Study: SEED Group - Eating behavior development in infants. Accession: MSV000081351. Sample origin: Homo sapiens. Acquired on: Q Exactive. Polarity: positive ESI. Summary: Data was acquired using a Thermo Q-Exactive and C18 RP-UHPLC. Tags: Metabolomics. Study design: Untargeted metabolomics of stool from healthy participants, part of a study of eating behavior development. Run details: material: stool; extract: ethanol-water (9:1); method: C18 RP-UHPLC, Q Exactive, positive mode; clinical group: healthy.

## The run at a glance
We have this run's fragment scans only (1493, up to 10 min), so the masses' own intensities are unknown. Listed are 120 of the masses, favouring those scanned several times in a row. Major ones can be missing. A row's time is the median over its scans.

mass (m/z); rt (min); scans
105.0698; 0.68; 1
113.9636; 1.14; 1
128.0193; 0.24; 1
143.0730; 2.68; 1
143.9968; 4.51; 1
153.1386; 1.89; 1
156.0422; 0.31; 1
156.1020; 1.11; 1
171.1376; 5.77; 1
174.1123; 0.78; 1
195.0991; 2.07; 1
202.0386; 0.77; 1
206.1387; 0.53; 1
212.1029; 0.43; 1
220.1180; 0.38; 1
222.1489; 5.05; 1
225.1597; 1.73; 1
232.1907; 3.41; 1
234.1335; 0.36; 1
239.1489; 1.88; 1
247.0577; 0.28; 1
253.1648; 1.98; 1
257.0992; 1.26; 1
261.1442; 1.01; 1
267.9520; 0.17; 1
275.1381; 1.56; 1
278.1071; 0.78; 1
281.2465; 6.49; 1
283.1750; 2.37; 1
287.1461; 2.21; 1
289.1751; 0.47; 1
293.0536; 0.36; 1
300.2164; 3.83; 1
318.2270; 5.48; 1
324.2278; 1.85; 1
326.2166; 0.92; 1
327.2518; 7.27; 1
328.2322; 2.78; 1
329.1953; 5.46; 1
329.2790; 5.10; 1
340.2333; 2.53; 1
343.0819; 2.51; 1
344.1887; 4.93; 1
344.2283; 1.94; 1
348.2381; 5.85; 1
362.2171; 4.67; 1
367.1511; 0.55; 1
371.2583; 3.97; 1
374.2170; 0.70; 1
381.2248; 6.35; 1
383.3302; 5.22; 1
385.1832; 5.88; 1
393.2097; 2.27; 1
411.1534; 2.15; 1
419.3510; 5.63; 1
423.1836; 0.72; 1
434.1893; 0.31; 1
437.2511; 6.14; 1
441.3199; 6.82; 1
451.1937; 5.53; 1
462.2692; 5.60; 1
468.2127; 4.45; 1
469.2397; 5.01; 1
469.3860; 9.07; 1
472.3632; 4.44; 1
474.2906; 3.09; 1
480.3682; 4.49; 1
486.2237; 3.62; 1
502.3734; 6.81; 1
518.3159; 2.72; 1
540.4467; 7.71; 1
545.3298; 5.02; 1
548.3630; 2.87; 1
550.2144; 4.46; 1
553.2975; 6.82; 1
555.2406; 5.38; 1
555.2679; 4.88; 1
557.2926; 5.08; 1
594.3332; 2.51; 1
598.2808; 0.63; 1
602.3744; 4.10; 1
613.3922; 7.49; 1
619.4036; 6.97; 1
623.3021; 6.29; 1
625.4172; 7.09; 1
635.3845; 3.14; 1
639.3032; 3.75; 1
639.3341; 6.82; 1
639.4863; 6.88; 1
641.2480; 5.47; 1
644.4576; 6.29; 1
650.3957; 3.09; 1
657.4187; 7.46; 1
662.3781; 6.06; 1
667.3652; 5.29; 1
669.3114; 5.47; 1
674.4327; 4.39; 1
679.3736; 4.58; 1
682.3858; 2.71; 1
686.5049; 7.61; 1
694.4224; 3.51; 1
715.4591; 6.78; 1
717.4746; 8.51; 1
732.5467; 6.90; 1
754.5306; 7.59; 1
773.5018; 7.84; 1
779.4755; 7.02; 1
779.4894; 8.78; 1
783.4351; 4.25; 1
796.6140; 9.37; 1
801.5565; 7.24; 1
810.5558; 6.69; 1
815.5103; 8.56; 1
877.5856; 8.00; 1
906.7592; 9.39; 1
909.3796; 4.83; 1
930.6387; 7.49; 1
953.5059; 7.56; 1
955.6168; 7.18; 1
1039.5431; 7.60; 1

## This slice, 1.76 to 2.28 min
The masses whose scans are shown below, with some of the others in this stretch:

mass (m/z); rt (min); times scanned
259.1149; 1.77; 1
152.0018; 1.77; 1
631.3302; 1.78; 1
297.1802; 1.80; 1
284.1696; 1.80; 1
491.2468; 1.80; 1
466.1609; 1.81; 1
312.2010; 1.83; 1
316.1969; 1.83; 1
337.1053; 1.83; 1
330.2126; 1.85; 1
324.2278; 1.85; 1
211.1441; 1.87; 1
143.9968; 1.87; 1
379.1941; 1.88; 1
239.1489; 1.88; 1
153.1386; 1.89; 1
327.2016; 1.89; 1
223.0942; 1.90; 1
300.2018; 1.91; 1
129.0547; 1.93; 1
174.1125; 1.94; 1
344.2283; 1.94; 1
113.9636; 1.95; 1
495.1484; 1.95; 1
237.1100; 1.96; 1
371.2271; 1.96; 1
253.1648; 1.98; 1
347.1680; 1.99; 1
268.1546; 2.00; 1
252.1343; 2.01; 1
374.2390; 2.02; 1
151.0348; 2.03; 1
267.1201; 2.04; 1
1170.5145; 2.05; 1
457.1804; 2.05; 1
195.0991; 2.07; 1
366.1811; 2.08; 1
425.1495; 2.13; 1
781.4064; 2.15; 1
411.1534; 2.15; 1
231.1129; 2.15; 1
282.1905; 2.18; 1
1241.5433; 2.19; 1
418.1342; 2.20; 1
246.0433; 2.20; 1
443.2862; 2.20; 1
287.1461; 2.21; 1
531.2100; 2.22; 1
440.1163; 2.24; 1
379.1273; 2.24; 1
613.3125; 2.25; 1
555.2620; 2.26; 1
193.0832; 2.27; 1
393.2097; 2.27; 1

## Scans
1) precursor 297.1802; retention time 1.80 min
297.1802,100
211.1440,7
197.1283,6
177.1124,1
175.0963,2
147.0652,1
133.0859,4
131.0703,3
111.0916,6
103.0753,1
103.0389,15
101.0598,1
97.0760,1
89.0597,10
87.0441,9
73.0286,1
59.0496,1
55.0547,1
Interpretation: Tentative composition C15H25N2O4+. This ion alone may not settle the call.
Peak assignments:
- m/z 55.0547 C4H7+
- m/z 59.0496 C3H7O+
- m/z 73.0286 C3H5O2+
- m/z 87.0441 C4H7O2+
- m/z 97.0760 C5H9N2+
- m/z 101.0598 C5H9O2+
- m/z 103.0389 C4H7O3+
- m/z 103.0753 C5H11O2+
- m/z 111.0916 C6H11N2+
- m/z 131.0703 C6H11O3+
- m/z 147.0652 C6H11O4+
- m/z 175.0963 C8H15O4+
- m/z 197.1283 C10H17N2O2+
- m/z 211.1440 C11H19N2O2+ loss of C4H6O2
- m/z 297.1802 precursor

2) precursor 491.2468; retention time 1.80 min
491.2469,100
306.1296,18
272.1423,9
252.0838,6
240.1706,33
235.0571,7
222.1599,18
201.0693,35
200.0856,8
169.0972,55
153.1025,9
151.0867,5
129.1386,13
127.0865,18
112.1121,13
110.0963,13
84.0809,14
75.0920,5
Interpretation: Fragments with one fitting formula: 169.0972 C8H13N2O2+, 153.1025 C8H13N2O+, 151.0867 C8H11N2O+, 129.1386 C7H17N2+, 127.0865 C6H11N2O+, 112.1121 C7H14N+, 110.0963 C7H12N+, 84.0809 C5H10N+, 75.0920 C3H11N2+. Commonly read as 84.0809 (lysine or pipecolate immonium), though other structures fit. Candidate ion formulas, none certain: C28H35N4O2S+, score 0.13; C20H31N10O5+, score 0.10. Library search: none.

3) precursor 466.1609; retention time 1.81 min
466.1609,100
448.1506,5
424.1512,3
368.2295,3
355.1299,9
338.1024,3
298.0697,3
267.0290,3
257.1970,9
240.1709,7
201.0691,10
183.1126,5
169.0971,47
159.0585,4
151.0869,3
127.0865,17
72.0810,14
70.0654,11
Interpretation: Candidate ion formulas, none certain: C24H24N3O7+, score 0.75; C25H28N3O2S2+, score 0.12. The first would be C24H23N3O7 as [M+H]+. Assuming C24H24N3O7+: fragment formulas: 448.1506 C24H22N3O6+, 424.1512 C22H22N3O6+, 355.1299 C19H19N2O5+, 338.1024 C19H16NO5+, 298.0697 C16H12NO5+, 201.0691 C16H9+, 183.1126 C9H15N2O2+, 169.0971 C8H13N2O2+, 151.0869 C8H11N2O+, 127.0865 C6H11N2O+, 72.0810 C4H10N+, 70.0654 C4H8N+. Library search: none.

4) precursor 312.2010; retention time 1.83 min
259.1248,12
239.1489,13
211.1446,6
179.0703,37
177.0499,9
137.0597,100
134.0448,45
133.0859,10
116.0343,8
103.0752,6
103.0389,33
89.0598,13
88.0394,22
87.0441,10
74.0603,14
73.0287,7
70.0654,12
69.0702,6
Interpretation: Ion formula C13H30NO7+; adduct and structure open. This scan alone may not settle the call.
Peak assignments:
- m/z 69.0702 C5H9+
- m/z 73.0287 C3H5O2+
- m/z 87.0441 C4H7O2+
- m/z 89.0598 C4H9O2+
- m/z 103.0389 C4H7O3+
- m/z 103.0752 C5H11O2+
- m/z 137.0597 C8H9O2+
- m/z 239.1489 C10H23O6+ loss of C3H7NO

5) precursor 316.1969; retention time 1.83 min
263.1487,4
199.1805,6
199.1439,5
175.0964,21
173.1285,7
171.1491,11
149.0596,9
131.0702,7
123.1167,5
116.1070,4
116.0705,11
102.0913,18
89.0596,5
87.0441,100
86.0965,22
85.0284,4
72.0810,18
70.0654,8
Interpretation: Tentative composition C13H26N5O4+. The call may need more than this one scan.
Peak assignments:
- m/z 70.0654 C4H8N+
- m/z 72.0810 C4H10N+
- m/z 85.0284 C4H5O2+
- m/z 86.0965 C5H12N+
- m/z 87.0441 C4H7O2+
- m/z 89.0596 C4H9O2+
- m/z 102.0913 C5H12NO+
- m/z 116.0705 C5H10NO2+
- m/z 123.1167 C9H15+
- m/z 131.0702 C6H11O3+
- m/z 149.0596 C9H9O2+
- m/z 171.1491 C9H19N2O+
- m/z 173.1285 C8H17N2O2+
- m/z 175.0964 C8H15O4+
- m/z 199.1439 C10H19N2O2+
- m/z 199.1805 C11H23N2O+

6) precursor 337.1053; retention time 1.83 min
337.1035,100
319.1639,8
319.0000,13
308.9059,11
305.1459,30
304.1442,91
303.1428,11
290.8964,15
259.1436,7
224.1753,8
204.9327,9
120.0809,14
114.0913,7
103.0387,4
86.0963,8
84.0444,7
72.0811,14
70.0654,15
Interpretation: Fragments with one fitting formula: 120.0809 C8H10N+, 114.0913 C6H12NO+, 86.0963 C5H12N+, 84.0444 C4H6NO+, 72.0811 C4H10N+, 70.0654 C4H8N+. Commonly read as 120.0809 (phenylalanine immonium), 70.0654 (proline immonium), though other structures fit. Formula: undetermined. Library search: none.

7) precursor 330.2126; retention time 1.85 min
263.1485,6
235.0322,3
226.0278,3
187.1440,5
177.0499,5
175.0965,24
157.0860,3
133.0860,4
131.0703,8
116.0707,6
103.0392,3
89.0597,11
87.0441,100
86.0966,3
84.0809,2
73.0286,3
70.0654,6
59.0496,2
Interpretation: Tentative composition C13H32NO8+. This ion alone may not settle the call.
Peak assignments:
- m/z 70.0654 C4H8N+
- m/z 87.0441 C4H7O2+
- m/z 89.0597 C4H9O2+
- m/z 116.0707 C5H10NO2+
- m/z 131.0703 C6H11O3+
- m/z 175.0965 C8H15O4+
- m/z 263.1485 C12H23O6+

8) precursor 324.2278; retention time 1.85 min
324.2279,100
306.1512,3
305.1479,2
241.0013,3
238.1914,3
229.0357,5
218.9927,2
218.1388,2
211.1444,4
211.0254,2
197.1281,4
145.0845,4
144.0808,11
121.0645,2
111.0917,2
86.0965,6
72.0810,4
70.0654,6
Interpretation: Tentative composition C17H30N3O3+. This scan alone may not settle the call.
Peak assignments:
- m/z 70.0654 C4H8N+
- m/z 72.0810 C4H10N+
- m/z 86.0965 C5H12N+
- m/z 111.0917 C6H11N2+
- m/z 121.0645 C8H9O+
- m/z 144.0808 C10H10N+
- m/z 197.1281 C10H17N2O2+
- m/z 211.1444 C11H19N2O2+
- m/z 238.1914 C13H24N3O+ loss of C4H6O2
- m/z 324.2279 precursor

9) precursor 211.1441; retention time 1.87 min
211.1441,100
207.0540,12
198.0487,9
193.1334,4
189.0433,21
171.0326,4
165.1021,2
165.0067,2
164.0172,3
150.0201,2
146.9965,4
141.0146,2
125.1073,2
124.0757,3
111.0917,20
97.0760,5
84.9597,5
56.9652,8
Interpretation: Ion formula C11H19N2O2+; adduct and structure open.

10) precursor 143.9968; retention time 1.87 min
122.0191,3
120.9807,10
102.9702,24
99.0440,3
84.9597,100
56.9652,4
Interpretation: Reads as inorganic or metal-containing ion.

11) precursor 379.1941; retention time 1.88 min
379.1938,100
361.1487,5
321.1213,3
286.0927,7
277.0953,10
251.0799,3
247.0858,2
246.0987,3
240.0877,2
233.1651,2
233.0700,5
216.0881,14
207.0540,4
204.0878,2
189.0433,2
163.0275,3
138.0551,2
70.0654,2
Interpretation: Fragments with one fitting formula: 138.0551 C7H8NO2+, 70.0654 C4H8N+. Formula: undetermined. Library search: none.

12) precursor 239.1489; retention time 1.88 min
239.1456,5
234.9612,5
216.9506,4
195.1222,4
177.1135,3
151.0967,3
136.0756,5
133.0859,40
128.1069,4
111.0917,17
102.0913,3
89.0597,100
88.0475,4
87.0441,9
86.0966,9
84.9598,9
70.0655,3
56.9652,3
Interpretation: [M+H]+ of C10H22O6, probably pentaethylene glycol, OCCOCCOCCOCCOCCO. Class: Organooxygen compounds.
Peak assignments:
- m/z 87.0441 C4H7O2+
- m/z 89.0597 C4H9O2+ from *CCOCCO
- m/z 195.1222 C8H19O5+ loss of C2H4O
Candidates for C10H22O6 [M+H]+, with the chance of each:
- 82% pentaethylene glycol, OCCOCCOCCOCCOCCO
- 18% not listed

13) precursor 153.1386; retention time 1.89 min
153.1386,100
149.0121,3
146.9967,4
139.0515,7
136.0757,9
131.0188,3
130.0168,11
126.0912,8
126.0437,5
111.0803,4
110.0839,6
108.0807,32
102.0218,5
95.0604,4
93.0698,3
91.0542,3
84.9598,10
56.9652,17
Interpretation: Ion formula C9H17N2+; adduct and structure open.

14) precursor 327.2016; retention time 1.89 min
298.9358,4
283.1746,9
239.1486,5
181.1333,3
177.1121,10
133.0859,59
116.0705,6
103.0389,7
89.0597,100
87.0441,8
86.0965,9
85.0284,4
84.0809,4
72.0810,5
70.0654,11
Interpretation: Fragments with one fitting formula: 116.0705 C5H10NO2+, 103.0389 C4H7O3+, 89.0597 C4H9O2+, 87.0441 C4H7O2+, 86.0965 C5H12N+, 70.0654 C4H8N+. Commonly read as 89.0597 (polyethylene glycol unit), though other structures fit. Formula: undetermined. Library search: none.

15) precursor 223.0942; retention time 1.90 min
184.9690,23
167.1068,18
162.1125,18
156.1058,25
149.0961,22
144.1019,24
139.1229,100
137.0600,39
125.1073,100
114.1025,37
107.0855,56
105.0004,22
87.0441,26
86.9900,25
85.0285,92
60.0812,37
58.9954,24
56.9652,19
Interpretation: Ion formula C10H16NaO4+; adduct and structure open. This ion alone may not settle the call. Some main peaks are unassigned, so the spectrum may be mixed.

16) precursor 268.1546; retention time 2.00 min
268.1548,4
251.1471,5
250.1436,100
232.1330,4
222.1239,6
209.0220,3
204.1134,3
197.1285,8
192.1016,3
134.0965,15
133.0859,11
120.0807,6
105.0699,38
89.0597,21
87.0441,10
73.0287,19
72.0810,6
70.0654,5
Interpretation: Ion C14H22NO4+, likely [M+H]+ of C14H21NO4; structure open.
Peak assignments:
- m/z 70.0654 C4H8N+
- m/z 72.0810 C4H10N+
- m/z 73.0287 C3H5O2+
- m/z 87.0441 C4H7O2+
- m/z 105.0699 C8H9+
- m/z 120.0807 C8H10N+
- m/z 134.0965 C9H12N+
- m/z 232.1330 C14H18NO2+ loss of 2 H2O
- m/z 250.1436 C14H20NO3+ loss of H2O
- m/z 268.1548 precursor
Candidates for C14H21NO4 [M+H]+, with the chance of each:
- 11% CC1OC(O)C(NCCc2ccccc2)C(O)C1O (in silico)
- 5% 2-methyl-6-(2-phenylethylamino)oxane-3,4,5-triol, CC1OC(NCCc2ccccc2)C(O)C(O)C1O
- 84% not listed

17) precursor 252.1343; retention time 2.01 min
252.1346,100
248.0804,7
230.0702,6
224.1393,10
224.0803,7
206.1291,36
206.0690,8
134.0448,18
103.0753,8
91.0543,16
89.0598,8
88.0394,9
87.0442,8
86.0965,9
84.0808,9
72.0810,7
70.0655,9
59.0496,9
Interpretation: Tentative composition C12H18N3O3+. This ion alone may not settle the call.
Peak assignments:
- m/z 59.0496 C3H7O+
- m/z 70.0655 C4H8N+
- m/z 72.0810 C4H10N+
- m/z 84.0808 C5H10N+
- m/z 86.0965 C5H12N+
- m/z 87.0442 C4H7O2+
- m/z 88.0394 C3H6NO2+
- m/z 91.0543 C7H7+
- m/z 103.0753 C5H11O2+
- m/z 206.0690 C10H10N2O3+•
- m/z 206.1291 C11H16N3O+ loss of CH2O2
- m/z 224.1393 C11H18N3O2+ loss of CO
- m/z 252.1346 precursor

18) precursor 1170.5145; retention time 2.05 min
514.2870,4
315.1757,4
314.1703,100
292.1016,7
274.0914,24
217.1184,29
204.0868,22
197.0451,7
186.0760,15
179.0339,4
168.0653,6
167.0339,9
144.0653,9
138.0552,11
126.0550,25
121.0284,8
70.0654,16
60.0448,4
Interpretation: Tentative composition C52H84NO28+.

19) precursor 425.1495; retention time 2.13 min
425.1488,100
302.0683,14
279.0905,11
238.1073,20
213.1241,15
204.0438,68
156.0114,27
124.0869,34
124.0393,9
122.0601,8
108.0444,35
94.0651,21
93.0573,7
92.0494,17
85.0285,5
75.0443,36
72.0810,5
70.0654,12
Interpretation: Ion C18H25N4O6S+, likely [M+H]+ of C18H24N4O6S; structure open.
Peak assignments:
- m/z 70.0654 C4H8N+
- m/z 72.0810 C4H10N+
- m/z 75.0443 C3H7O2+
- m/z 85.0285 C4H5O2+
- m/z 92.0494 C6H6N+
- m/z 94.0651 C6H8N+
- m/z 108.0444 C6H6NO+
- m/z 122.0601 C7H8NO+
- m/z 124.0393 C6H6NO2+
- m/z 124.0869 C6H10N3+
- m/z 156.0114 C6H6NO2S+
- m/z 213.1241 C10H17N2O3+
- m/z 238.1073 C12H16NO4+
- m/z 279.0905 C12H15N4O2S+
- m/z 302.0683 C12H16NO6S+
- m/z 425.1488 precursor
Candidates for C18H24N4O6S [M+H]+, with the chance of each:
- 21% Cc1cc(C)nc(NS(=O)(=O)c2ccc(NC3OC(C)C(O)C(O)C3O)cc2)n1 (in silico)
- 79% not listed

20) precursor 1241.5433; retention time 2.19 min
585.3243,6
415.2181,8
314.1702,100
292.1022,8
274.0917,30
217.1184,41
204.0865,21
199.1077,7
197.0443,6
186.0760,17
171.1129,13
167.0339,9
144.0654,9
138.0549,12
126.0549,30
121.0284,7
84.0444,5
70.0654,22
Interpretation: Fragments with one fitting formula: 171.1129 C8H15N2O2+, 144.0654 C6H10NO3+, 138.0549 C7H8NO2+, 126.0549 C6H8NO2+, 84.0444 C4H6NO+, 70.0654 C4H8N+. Commonly read as 70.0654 (proline immonium), though other structures fit. Formula: undetermined. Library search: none.

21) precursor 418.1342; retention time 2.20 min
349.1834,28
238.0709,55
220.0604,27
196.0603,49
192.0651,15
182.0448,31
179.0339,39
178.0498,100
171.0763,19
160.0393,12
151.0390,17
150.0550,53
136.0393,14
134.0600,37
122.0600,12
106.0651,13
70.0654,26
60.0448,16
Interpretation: Ion formula C17H24NO11+; adduct and structure open.
Peak assignments:
- m/z 60.0448 C2H6NO+
- m/z 70.0654 C4H8N+
- m/z 106.0651 C7H8N+
- m/z 122.0600 C7H8NO+
- m/z 134.0600 C8H8NO+
- m/z 136.0393 C7H6NO2+
- m/z 150.0550 C8H8NO2+
- m/z 151.0390 C8H7O3+
- m/z 160.0393 C9H6NO2+
- m/z 178.0498 C9H8NO3+
- m/z 179.0339 C9H7O4+
- m/z 182.0448 C8H8NO4+
- m/z 192.0651 C10H10NO3+
- m/z 196.0603 C9H10NO4+
- m/z 220.0604 C11H10NO4+
- m/z 238.0709 C11H12NO5+

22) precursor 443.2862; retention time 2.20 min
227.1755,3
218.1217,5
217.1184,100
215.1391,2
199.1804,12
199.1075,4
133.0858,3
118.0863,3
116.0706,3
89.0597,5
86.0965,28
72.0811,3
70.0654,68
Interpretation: Ion C21H39N4O6+, likely [M+H]+ of C21H38N4O6; structure open. Class: Polypeptides.
Peak assignments:
- m/z 70.0654 C4H8N+
- m/z 86.0965 C5H12N+
- m/z 199.1075 C9H15N2O3+
- m/z 199.1804 C11H23N2O+
- m/z 217.1184 C9H17N2O4+
Candidates for C21H38N4O6 [M+H]+, with the chance of each:
- 5% CCC(C)C(N)C(=O)NC(C(=O)N1CCCC1C(=O)NC(C(=O)O)C(C)O)C(C)CC (in silico)
- 4% CCC(C)C(NC(=O)C(N)CC(C)C)C(=O)N1CCCC1C(=O)NC(C(=O)O)C(C)O (in silico)
- 3% CCC(C)C(N)C(=O)NC(CC(C)C)C(=O)N1CCCC1C(=O)NC(C(=O)O)C(C)O (in silico)
- 88% not listed

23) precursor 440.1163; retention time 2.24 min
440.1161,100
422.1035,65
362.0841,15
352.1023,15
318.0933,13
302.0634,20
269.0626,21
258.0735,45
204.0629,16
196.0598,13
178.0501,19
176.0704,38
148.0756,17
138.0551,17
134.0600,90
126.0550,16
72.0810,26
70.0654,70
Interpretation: Ion C17H23NNaO11+, likely [M+Na]+ of C17H23NO11; structure open. This ion alone may not settle the call.
Peak assignments:
- m/z 70.0654 C4H8N+
- m/z 72.0810 C4H10N+
- m/z 126.0550 C6H8NO2+
- m/z 134.0600 C8H8NO+
- m/z 138.0551 C7H8NO2+
- m/z 148.0756 C9H10NO+
- m/z 176.0704 C10H10NO2+
- m/z 178.0501 C9H8NO3+
- m/z 196.0598 C9H10NO4+
- m/z 204.0629 C9H11NNaO3+
- m/z 258.0735 C12H13NNaO4+
- m/z 269.0626 C10H14NaO7+
- m/z 302.0634 C13H13NNaO6+
- m/z 352.1023 C16H18NO8+
- m/z 362.0841 C15H17NNaO8+ loss of C2H6O3
- m/z 440.1161 precursor

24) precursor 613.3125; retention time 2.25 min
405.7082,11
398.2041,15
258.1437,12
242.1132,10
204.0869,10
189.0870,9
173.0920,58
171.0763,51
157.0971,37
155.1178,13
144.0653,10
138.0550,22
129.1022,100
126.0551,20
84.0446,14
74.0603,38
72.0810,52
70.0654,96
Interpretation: Fragments with one fitting formula: 173.0920 C7H13N2O3+, 171.0763 C7H11N2O3+, 157.0971 C7H13N2O2+, 155.1178 C8H15N2O+, 144.0653 C6H10NO3+, 138.0550 C7H8NO2+, 129.1022 C6H13N2O+, 126.0551 C6H8NO2+, 84.0446 C4H6NO+, 74.0603 C3H8NO+, 72.0810 C4H10N+, 70.0654 C4H8N+. Commonly read as 70.0654 (proline immonium), though other structures fit. Candidate ion formulas, none certain: C33H45N2O9+, score 0.09. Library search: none.

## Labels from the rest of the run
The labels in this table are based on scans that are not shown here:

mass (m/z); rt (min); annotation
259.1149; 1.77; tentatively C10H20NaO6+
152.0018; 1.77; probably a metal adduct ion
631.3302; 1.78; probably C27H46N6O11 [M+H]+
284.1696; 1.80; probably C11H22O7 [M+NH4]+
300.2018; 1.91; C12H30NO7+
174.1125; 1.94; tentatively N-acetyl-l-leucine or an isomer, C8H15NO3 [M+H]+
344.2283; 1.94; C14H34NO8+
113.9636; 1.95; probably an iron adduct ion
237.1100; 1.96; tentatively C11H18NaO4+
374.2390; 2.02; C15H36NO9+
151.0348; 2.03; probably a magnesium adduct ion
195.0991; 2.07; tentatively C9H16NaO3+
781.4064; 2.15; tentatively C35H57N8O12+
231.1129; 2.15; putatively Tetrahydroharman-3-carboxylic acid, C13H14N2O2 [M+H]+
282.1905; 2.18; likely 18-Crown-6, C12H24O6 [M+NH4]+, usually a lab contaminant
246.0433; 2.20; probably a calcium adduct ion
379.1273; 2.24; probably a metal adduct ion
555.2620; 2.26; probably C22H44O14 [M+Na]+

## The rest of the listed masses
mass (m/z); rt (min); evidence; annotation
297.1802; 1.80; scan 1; tentatively C15H25N2O4+
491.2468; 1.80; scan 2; no label
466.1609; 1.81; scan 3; no label
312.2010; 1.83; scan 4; probably C13H30NO7+
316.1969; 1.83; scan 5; tentatively C13H26N5O4+
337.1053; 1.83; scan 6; no label
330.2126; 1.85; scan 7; tentatively C13H32NO8+
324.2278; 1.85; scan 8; tentatively C17H30N3O3+
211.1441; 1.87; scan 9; probably C11H19N2O2+
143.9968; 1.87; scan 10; probably an inorganic or metal-containing ion
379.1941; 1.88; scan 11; no label
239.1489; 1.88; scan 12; likely pentaethylene glycol, C10H22O6 [M+H]+, usually a lab contaminant
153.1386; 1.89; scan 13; probably C9H17N2+
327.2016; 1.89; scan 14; no label
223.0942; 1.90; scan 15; probably C10H16NaO4+ (the spectrum may be mixed)
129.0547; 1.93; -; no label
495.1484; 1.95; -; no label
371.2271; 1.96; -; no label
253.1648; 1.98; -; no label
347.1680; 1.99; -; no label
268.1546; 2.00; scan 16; probably C14H21NO4 [M+H]+
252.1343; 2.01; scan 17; tentatively C12H18N3O3+
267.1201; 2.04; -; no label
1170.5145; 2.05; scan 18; tentatively C52H84NO28+
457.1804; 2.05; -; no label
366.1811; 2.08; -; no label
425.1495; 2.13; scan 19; probably C18H24N4O6S [M+H]+
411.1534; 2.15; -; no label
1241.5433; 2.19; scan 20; no label
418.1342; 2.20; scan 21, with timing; probably [M+H]+ of the molecule that gives 440.1163 (C17H23NO11)
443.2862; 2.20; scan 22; probably C21H38N4O6 [M+H]+
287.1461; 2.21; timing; probably [M+Na]+ of the molecule that gives 282.1905 (likely 18-Crown-6), usually a lab contaminant
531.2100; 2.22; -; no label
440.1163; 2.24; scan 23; probably C17H23NO11 [M+Na]+
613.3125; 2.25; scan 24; no label
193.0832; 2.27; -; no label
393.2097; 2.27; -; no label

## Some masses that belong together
- At 2.18 min, 2 masses probably come from one molecule, likely 18-Crown-6 (C12H24O6), usually a lab contaminant: 282.1905 [M+NH4]+ and 287.1461 [M+Na]+.
- At 2.24 min, 2 masses probably come from one molecule, C17H23NO11: 440.1163 [M+Na]+ and 418.1342 [M+H]+.